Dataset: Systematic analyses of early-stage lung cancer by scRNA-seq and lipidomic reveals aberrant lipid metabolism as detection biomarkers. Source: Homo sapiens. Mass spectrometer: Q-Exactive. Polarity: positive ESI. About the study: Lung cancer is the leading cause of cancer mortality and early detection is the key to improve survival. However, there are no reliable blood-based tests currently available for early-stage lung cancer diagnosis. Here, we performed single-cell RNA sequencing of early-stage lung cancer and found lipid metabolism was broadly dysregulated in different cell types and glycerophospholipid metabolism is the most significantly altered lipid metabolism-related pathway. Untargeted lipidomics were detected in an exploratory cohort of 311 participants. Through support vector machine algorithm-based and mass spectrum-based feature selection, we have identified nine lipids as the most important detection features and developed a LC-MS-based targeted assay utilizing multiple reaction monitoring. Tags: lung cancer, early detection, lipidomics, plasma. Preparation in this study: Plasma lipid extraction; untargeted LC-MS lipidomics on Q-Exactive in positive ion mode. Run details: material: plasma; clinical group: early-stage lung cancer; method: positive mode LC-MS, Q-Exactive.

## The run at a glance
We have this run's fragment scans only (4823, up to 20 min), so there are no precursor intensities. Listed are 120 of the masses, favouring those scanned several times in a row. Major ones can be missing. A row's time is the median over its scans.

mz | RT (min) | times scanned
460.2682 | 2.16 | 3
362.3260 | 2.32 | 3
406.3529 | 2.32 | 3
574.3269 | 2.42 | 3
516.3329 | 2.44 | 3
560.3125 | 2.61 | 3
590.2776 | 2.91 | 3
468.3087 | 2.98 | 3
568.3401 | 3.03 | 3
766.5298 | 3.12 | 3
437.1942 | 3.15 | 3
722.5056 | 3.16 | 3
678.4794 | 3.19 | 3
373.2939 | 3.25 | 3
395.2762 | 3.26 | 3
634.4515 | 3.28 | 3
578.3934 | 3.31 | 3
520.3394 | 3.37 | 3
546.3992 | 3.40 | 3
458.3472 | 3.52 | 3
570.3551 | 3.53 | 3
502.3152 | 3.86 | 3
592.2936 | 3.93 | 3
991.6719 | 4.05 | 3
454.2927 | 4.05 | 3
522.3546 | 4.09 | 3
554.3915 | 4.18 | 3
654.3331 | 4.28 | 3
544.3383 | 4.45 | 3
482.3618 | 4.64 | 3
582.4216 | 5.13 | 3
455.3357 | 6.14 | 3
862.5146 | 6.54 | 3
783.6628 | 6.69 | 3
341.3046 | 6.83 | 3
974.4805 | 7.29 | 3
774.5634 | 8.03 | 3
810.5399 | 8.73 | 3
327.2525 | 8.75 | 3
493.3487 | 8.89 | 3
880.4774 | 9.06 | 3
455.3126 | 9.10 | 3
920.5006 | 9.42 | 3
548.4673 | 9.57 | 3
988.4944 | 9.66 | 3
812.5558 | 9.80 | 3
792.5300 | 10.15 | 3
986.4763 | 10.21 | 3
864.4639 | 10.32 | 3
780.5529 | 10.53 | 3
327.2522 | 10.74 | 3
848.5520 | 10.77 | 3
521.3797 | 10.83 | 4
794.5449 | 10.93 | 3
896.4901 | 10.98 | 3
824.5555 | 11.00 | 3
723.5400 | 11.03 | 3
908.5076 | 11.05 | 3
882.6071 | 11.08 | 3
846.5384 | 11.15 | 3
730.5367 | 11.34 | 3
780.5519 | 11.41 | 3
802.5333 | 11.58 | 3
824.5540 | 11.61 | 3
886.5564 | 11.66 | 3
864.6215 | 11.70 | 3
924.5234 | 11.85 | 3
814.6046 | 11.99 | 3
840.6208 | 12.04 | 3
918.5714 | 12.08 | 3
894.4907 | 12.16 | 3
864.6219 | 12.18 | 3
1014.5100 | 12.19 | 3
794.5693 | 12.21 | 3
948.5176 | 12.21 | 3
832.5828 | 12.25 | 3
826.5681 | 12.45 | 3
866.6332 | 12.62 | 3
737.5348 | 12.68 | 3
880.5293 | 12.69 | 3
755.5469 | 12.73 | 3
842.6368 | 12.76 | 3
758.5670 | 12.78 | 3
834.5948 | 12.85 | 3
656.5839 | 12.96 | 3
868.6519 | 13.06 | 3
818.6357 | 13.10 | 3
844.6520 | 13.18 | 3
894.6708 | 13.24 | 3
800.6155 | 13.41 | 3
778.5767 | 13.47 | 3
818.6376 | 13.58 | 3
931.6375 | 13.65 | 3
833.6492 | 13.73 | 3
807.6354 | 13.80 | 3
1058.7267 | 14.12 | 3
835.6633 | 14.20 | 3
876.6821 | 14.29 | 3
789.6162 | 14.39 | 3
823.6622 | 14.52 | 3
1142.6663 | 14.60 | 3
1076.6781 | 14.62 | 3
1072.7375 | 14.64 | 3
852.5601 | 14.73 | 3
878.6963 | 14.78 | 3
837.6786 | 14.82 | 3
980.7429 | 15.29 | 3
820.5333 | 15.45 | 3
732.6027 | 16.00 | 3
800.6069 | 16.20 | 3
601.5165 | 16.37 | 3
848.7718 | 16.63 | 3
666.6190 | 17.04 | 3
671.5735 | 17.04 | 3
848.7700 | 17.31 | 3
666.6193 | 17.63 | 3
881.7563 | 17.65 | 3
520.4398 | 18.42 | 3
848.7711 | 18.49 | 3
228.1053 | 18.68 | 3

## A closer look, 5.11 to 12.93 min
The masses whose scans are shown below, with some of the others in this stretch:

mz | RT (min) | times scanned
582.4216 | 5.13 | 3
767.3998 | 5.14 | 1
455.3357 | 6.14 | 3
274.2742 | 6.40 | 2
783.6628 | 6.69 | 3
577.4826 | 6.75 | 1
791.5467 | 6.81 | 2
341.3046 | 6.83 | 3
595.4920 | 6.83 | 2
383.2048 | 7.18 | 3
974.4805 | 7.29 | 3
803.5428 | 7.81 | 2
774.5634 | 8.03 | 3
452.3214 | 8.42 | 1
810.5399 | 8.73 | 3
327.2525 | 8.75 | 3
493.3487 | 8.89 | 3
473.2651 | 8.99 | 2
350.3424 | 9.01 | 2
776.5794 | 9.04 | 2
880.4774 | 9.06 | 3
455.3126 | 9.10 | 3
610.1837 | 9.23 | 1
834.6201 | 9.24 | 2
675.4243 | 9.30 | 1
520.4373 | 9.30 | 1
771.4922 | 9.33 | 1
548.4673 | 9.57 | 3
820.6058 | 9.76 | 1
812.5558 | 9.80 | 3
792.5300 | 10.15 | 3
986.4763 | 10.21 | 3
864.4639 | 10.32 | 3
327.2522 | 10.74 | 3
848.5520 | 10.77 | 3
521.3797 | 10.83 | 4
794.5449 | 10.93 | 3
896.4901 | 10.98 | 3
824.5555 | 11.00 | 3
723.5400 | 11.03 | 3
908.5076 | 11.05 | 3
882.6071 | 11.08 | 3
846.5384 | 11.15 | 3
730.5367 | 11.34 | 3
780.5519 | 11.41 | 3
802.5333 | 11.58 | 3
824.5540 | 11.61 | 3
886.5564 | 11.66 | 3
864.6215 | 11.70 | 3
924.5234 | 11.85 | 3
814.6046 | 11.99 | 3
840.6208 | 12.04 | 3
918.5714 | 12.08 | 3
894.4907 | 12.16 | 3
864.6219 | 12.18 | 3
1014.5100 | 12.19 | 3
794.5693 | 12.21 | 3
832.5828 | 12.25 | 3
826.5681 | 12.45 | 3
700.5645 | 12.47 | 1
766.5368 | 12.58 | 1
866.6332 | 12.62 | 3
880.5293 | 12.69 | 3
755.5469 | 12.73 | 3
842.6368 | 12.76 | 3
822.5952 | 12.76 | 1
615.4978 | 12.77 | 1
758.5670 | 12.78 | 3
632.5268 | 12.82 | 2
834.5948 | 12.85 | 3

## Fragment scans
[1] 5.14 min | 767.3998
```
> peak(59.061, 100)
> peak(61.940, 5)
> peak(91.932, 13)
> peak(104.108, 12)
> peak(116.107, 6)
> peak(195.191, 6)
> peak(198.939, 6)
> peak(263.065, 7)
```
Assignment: Tentative composition C44H55N4O8+. Confidence 0.51.
Assigned peaks:
59.061 C2H7N2+
104.108 C5H14NO+
116.107 C6H14NO+
Possible structures for C44H54N4O8 [M+H]+ (probability):
CC(C)C(NC(=O)OCc1ccccc1)C(=O)NC(Cc1ccccc1)C(O)C(O)C(Cc1ccccc1)NC(=O)C(NC(=O)OCc1ccccc1)C(C)C: 0.39
something else: 0.61

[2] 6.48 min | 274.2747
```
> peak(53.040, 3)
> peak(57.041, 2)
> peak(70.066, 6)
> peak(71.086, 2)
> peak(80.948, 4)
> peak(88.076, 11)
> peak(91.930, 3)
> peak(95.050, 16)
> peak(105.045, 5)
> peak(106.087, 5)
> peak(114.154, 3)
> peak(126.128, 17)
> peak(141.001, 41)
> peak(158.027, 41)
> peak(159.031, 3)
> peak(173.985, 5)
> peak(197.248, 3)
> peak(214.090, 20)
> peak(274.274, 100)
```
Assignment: Composition C16H36NO2+; not identified further.

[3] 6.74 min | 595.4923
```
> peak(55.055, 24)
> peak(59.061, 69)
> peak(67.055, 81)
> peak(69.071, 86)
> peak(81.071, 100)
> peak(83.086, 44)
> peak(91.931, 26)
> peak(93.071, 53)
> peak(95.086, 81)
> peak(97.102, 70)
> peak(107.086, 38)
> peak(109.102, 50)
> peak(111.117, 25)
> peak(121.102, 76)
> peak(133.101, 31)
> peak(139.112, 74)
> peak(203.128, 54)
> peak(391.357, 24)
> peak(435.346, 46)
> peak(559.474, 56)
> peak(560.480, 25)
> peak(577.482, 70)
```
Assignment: The ion is best explained as C36H67O6+.
Assigned peaks:
55.055 C4H7+
67.055 C5H7+
69.071 C5H9+
81.071 C6H9+
83.086 C6H11+
93.071 C7H9+
95.086 C7H11+
97.102 C7H13+
107.086 C8H11+
109.102 C8H13+
111.117 C8H15+
121.102 C9H13+
133.101 C10H13+
139.112 C9H15O+
203.128 C10H19O4+
391.357 C26H47O2+
435.346 C27H47O4+
559.474 C36H63O4+ (loss of 2 H2O)
577.482 C36H65O5+ (loss of H2O)

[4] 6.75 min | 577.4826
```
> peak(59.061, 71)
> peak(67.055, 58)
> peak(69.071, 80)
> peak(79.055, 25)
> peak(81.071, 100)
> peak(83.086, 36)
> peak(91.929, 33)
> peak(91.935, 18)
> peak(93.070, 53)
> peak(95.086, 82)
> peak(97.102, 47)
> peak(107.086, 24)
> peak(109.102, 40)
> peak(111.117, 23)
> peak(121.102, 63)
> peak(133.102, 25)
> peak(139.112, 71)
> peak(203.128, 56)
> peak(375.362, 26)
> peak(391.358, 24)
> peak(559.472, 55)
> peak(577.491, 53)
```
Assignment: Composition C36H65O5+; not identified further. Confidence 0.94.
Assigned peaks:
67.055 C5H7+
69.071 C5H9+
79.055 C6H7+
81.071 C6H9+
83.086 C6H11+
93.070 C7H9+
95.086 C7H11+
97.102 C7H13+
107.086 C8H11+
109.102 C8H13+
111.117 C8H15+
121.102 C9H13+
133.102 C10H13+
139.112 C9H15O+
203.128 C10H19O4+
375.362 C26H47O+
391.358 C26H47O2+
559.472 C36H63O4+ (loss of H2O)
577.491 precursor

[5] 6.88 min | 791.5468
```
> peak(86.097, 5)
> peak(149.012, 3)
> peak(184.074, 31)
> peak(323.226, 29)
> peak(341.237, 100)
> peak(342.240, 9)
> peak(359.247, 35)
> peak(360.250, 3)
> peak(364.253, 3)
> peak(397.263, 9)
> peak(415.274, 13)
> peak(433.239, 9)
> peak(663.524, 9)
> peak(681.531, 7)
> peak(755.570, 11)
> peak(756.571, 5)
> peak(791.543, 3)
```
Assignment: Mass differences fit HCl to 755.570. Small ions: 86.097 C5H12N+.

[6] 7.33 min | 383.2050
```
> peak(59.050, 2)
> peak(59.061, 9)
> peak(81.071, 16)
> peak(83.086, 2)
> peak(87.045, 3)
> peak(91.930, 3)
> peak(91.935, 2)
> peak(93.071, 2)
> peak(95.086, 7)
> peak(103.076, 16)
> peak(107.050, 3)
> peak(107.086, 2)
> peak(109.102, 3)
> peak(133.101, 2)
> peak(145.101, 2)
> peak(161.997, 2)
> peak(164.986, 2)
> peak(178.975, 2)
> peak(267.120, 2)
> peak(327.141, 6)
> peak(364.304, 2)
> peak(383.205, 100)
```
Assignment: Likely Tributyl citrate, CCCCOC(=O)CC(O)(CC(=O)OCCCC)C(=O)OCCCC (C18H32O7, [M+Na]+). This scan alone may not settle the call. Confidence 0.71.
Assigned peaks:
59.050 C3H7O+
81.071 C6H9+
83.086 C6H11+
87.045 C4H7O2+
93.071 C7H9+
95.086 C7H11+
103.076 C5H11O2+
107.050 C7H7O+
107.086 C8H11+
109.102 C8H13+
133.101 C10H13+
145.101 C11H13+
267.120 C12H20NaO5+
327.141 C14H24NaO7+ (loss of C4H8)
383.205 precursor
Possible structures for C18H32O7 [M+Na]+ (probability):
Tributyl citrate, CCCCOC(=O)CC(O)(CC(=O)OCCCC)C(=O)OCCCC: 0.71
something else: 0.29

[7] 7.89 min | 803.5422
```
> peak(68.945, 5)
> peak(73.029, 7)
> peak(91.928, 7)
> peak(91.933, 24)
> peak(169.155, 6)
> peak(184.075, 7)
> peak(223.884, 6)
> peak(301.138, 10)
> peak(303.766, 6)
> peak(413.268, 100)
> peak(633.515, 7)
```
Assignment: Tentative composition C48H76NaO8+. This scan alone may not settle the call. Confidence 0.72.
Assigned peaks:
73.029 C3H5O2+

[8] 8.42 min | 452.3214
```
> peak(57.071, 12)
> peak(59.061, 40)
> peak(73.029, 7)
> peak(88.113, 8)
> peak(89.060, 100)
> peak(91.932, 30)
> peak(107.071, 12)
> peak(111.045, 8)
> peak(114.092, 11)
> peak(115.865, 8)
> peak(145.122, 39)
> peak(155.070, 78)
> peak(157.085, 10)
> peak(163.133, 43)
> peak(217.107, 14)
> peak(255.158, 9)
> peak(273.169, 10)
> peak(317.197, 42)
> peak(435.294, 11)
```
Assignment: Bis[2-(2-butoxyethoxy)ethyl] hexandioate, CCCCOCCOCCOC(=O)CCCCC(=O)OCCOCCOCCCC or a close isomer (C22H42O8, [M+NH4]+). Confidence 0.90.
Assigned peaks:
57.071 C4H9+
73.029 C3H5O2+
89.060 C4H9O2+
107.071 C4H11O3+
111.045 C6H7O2+
145.122 C8H17O2+
155.070 C8H11O3+
163.133 C8H19O3+
217.107 C10H17O5+
435.294 C22H43O8+ (loss of NH3)
Possible structures for C22H42O8 [M+NH4]+ (probability):
Bis[2-(2-butoxyethoxy)ethyl] hexandioate, CCCCOCCOCCOC(=O)CCCCC(=O)OCCOCCOCCCC: 0.35
bis[2-[2-(2-methylpropoxy)ethoxy]ethyl] hexanedioate, CC(C)COCCOCCOC(=O)CCCCC(=O)OCCOCCOCC(C)C: 0.04
bis[2-(2-butoxyethoxy)ethyl] 2-propylpropanedioate, CCCCOCCOCCOC(=O)C(CCC)C(=O)OCCOCCOCCCC: 0.04
something else: 0.57

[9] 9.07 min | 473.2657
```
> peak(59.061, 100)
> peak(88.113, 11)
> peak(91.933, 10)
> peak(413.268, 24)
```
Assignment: Small ions: 88.113 C5H14N+, 59.061 C2H7N2+.

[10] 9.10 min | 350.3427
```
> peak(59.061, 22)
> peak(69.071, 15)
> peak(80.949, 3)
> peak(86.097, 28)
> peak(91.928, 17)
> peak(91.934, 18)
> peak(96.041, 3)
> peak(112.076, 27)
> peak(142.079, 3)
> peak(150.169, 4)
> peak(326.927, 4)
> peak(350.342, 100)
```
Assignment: Likely formula C23H43NO ([M+H]+, ion C23H44NO+).

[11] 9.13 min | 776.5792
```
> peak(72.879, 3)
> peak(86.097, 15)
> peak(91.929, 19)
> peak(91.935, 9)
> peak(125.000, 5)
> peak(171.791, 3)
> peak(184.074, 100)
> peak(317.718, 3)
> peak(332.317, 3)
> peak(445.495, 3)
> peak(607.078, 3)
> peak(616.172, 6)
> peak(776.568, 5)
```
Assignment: Likely formula C42H82NO9P ([M+H]+, ion C42H83NO9P+). Confidence 0.76. Class: Glycerophospholipids.
Assigned peaks:
86.097 C5H12N+
125.000 C2H6O4P+
184.074 C5H15NO4P+

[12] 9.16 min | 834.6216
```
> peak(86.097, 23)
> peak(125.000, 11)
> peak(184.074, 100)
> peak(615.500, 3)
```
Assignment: Likely formula C45H88NO10P ([M+H]+, ion C45H89NO10P+). Confidence 0.73. Class: Glycerophospholipids. This scan alone may not settle the call.
Assigned peaks:
86.097 C5H12N+
125.000 C2H6O4P+
184.074 C5H15NO4P+

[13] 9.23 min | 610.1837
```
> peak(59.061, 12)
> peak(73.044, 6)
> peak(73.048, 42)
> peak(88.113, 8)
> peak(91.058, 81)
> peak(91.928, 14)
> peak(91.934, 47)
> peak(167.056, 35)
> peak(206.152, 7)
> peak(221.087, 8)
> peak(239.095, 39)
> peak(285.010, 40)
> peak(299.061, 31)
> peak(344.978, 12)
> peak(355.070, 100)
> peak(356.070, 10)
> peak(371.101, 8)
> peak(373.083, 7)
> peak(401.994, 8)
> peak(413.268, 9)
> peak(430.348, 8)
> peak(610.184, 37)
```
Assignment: Likely siloxane background ion. Confidence 0.95.

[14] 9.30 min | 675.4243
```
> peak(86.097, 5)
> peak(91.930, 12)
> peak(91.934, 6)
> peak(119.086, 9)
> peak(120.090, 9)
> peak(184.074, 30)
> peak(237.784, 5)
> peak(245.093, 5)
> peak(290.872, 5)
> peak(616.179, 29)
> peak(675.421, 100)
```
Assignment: Small ions: 119.086 C9H11+, 86.097 C5H12N+.

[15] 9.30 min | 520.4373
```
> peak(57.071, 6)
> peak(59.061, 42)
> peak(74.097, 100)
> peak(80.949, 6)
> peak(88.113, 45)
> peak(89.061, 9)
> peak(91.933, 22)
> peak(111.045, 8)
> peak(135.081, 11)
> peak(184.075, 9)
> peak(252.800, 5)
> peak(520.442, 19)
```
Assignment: Small ions: 89.061 C4H9O2+, 88.113 C5H14N+, 74.097 C4H12N+, 59.061 C2H7N2+, 57.071 C4H9+.

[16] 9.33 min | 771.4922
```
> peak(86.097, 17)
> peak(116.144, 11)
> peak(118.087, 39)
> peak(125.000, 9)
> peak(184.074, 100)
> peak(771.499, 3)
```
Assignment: Small ions: 118.087 C5H12NO2+, 116.144 C7H18N+, 86.097 C5H12N+.

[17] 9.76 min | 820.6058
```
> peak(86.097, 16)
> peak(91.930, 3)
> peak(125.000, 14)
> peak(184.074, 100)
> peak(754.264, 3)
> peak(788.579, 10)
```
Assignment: Mass differences fit CH4O to 788.579. Small ions: 86.097 C5H12N+.

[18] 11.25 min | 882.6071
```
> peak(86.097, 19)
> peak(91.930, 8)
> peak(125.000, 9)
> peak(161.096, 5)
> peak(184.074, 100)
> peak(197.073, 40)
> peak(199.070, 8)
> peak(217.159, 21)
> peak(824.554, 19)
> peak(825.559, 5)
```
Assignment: Likely formula C52H84NO8P ([M+H]+, ion C52H85NO8P+). Confidence 0.87. Class: Glycerophospholipids. This scan alone may not settle the call.
Assigned peaks:
86.097 C5H12N+
125.000 C2H6O4P+
161.096 C11H13O+
184.074 C5H15NO4P+
217.159 C15H21O+

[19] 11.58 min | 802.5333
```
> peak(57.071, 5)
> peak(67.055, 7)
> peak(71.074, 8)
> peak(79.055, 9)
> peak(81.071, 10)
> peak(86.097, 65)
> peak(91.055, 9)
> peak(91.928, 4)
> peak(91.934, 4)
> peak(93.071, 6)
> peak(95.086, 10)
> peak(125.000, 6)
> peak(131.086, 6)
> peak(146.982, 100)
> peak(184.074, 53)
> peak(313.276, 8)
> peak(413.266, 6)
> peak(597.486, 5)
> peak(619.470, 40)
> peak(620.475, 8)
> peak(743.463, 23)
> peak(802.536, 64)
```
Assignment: [M+Na]+ of PC 36:5, C44H78NO8P. Confidence 0.90.
Assigned peaks:
57.071 C4H9+
67.055 C5H7+
79.055 C6H7+
81.071 C6H9+
86.097 C5H12N+
91.055 C7H7+
93.071 C7H9+
95.086 C7H11+
131.086 C10H11+
146.982 C2H5NaO4P+
313.276 C19H37O3+
743.463 C41H69NaO8P+ (loss of C3H9N)
802.536 precursor

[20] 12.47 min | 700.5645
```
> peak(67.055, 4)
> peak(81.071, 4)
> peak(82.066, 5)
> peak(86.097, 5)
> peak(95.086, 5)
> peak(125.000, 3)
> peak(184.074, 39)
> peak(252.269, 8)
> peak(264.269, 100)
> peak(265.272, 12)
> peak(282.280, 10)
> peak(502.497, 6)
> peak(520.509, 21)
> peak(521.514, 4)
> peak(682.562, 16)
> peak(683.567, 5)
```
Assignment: Ion C40H79NO6P+; neutral C40H78NO6P, RDBE 3; structure open.
Assigned peaks:
67.055 C5H7+
81.071 C6H9+
82.066 C5H8N+
86.097 C5H12N+
95.086 C7H11+
184.074 C5H15NO4P+
252.269 C17H34N+
264.269 C18H34N+
282.280 C18H36NO+
502.497 C34H64NO+
520.509 C34H66NO2+
682.562 C40H77NO5P+ (loss of H2O)

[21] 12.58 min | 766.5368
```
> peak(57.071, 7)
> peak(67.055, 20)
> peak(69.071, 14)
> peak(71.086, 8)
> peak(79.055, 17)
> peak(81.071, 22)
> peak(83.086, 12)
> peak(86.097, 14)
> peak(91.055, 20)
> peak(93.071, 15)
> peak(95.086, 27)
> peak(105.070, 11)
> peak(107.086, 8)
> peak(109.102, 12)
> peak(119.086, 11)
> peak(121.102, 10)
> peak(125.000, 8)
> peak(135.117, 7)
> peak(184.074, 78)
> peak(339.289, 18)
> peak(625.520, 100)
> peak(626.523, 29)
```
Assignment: Composition C41H78NNaO8P+; not identified further. Confidence 0.93. Class: Glycerophospholipids. This ion alone may not settle the call.
Assigned peaks:
57.071 C4H9+
67.055 C5H7+
69.071 C5H9+
71.086 C5H11+
79.055 C6H7+
81.071 C6H9+
83.086 C6H11+
86.097 C5H12N+
91.055 C7H7+
93.071 C7H9+
95.086 C7H11+
105.070 C8H9+
107.086 C8H11+
109.102 C8H13+
119.086 C9H11+
121.102 C9H13+
135.117 C10H15+

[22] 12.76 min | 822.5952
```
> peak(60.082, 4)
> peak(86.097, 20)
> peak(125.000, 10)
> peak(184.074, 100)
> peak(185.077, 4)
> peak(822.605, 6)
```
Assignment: Tentative composition C47H85NO8P+.
Assigned peaks:
60.082 C3H10N+
86.097 C5H12N+
125.000 C2H6O4P+
184.074 C5H15NO4P+
822.605 precursor

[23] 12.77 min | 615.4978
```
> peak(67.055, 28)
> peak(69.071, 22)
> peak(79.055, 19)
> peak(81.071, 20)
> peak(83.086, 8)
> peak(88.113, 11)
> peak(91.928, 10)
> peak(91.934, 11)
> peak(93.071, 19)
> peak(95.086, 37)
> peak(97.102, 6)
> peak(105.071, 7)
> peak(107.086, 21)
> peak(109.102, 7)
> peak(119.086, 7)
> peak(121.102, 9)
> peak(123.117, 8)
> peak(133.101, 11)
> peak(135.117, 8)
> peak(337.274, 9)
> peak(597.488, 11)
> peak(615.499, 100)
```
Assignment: Composition C39H67O5+; not identified further. Confidence 0.99. Class: Glycerolipids.
Assigned peaks:
67.055 C5H7+
69.071 C5H9+
79.055 C6H7+
81.071 C6H9+
83.086 C6H11+
93.071 C7H9+
95.086 C7H11+
97.102 C7H13+
105.071 C8H9+
107.086 C8H11+
109.102 C8H13+
119.086 C9H11+
121.102 C9H13+
123.117 C9H15+
133.101 C10H13+
135.117 C10H15+
337.274 C21H37O3+
597.488 C39H65O4+ (loss of H2O)
615.499 precursor

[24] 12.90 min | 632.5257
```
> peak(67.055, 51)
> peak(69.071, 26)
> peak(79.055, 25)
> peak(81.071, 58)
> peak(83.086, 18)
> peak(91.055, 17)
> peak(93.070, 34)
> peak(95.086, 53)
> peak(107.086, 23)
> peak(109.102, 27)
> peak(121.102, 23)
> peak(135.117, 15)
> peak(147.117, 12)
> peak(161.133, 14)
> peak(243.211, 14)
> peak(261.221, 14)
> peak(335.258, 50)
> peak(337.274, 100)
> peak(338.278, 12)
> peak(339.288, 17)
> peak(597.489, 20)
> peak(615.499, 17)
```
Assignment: DG 18:2_18:3, C39H66O5, [M+NH4]+; diacylglycerol by its class-specific fragments.
Assigned peaks:
67.055 C5H7+
69.071 C5H9+
79.055 C6H7+
81.071 C6H9+
83.086 C6H11+
91.055 C7H7+
93.070 C7H9+
95.086 C7H11+
107.086 C8H11+
109.102 C8H13+
121.102 C9H13+
135.117 C10H15+
147.117 C11H15+
161.133 C12H17+
243.211 C18H27+
261.221 C18H29O+
335.258 C21H35O3+
337.274 C21H37O3+
339.288 C21H39O3+
597.489 C39H65O4+ (loss of H2O + NH3)
615.499 C39H67O5+ (loss of NH3)

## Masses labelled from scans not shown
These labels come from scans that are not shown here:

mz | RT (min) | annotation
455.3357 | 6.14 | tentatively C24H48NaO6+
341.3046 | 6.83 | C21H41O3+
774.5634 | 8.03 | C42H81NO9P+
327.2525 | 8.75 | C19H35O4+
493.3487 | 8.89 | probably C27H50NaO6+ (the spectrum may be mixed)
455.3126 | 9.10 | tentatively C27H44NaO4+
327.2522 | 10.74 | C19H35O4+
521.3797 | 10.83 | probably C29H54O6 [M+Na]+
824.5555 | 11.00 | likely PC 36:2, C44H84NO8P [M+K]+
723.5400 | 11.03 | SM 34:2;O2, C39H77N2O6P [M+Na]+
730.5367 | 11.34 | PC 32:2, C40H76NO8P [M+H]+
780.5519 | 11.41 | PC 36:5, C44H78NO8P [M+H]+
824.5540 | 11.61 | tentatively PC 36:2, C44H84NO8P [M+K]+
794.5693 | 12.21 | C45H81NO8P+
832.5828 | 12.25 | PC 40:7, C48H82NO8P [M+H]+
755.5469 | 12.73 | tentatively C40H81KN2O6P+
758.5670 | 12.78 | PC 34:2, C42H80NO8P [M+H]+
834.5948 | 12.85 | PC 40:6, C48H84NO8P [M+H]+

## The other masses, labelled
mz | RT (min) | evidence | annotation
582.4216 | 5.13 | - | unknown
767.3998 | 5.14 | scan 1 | tentatively C44H55N4O8+
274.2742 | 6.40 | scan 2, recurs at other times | probably C16H36NO2+ (perhaps background, or a peak's tail)
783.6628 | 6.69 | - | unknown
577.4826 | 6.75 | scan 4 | C36H65O5+
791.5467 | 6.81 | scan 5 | unknown
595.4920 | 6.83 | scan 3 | C36H67O6+
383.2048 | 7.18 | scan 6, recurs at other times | likely Tributyl citrate, C18H32O7 [M+Na]+, usually a lab contaminant (perhaps background, or a peak's tail)
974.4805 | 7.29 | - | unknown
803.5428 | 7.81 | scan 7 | tentatively C48H76NaO8+
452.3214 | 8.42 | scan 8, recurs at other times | Bis[2-(2-butoxyethoxy)ethyl] hexandioate or an isomer, C22H42O8 [M+NH4]+, usually a lab contaminant (perhaps background, or a peak's tail)
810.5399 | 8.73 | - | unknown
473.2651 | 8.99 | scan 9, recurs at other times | unknown (perhaps background, or a peak's tail)
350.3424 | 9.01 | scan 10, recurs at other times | probably C23H43NO [M+H]+ (perhaps background, or a peak's tail)
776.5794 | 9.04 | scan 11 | probably C42H82NO9P [M+H]+
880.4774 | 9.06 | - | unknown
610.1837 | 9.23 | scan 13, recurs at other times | probably a siloxane background ion (perhaps background, or a peak's tail)
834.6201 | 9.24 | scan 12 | probably C45H88NO10P [M+H]+
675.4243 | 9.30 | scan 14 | unknown
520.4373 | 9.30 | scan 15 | unknown
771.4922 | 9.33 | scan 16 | unknown
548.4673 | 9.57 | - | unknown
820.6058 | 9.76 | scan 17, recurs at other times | unknown (perhaps background, or a peak's tail)
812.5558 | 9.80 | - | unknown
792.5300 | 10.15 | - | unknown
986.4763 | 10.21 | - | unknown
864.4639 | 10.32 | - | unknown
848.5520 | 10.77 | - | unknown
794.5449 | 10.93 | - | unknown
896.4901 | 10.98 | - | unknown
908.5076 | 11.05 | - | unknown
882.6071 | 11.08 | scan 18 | probably C52H84NO8P [M+H]+
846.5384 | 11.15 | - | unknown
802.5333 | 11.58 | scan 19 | PC 36:5, C44H78NO8P [M+Na]+
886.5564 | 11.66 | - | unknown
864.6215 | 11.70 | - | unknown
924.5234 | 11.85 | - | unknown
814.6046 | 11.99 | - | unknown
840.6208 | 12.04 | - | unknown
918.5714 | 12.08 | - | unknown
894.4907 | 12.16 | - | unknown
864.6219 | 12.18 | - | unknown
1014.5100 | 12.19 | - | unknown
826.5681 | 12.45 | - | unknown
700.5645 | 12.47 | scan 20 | C40H79NO6P+
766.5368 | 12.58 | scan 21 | probably C41H78NNaO8P+
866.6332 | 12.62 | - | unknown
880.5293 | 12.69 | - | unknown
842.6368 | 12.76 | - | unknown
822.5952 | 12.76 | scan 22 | tentatively C47H85NO8P+
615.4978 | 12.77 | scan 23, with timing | probably [M+H]+ of the molecule that gives 632.5268 (DG 18:2_18:3)
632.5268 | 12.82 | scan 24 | DG 18:2_18:3, C39H66O5 [M+NH4]+

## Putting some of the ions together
- At 12.82 min, 2 masses probably come from one molecule, DG 18:2_18:3 (C39H66O5): 632.5268 [M+NH4]+ and 615.4978 [M+H]+.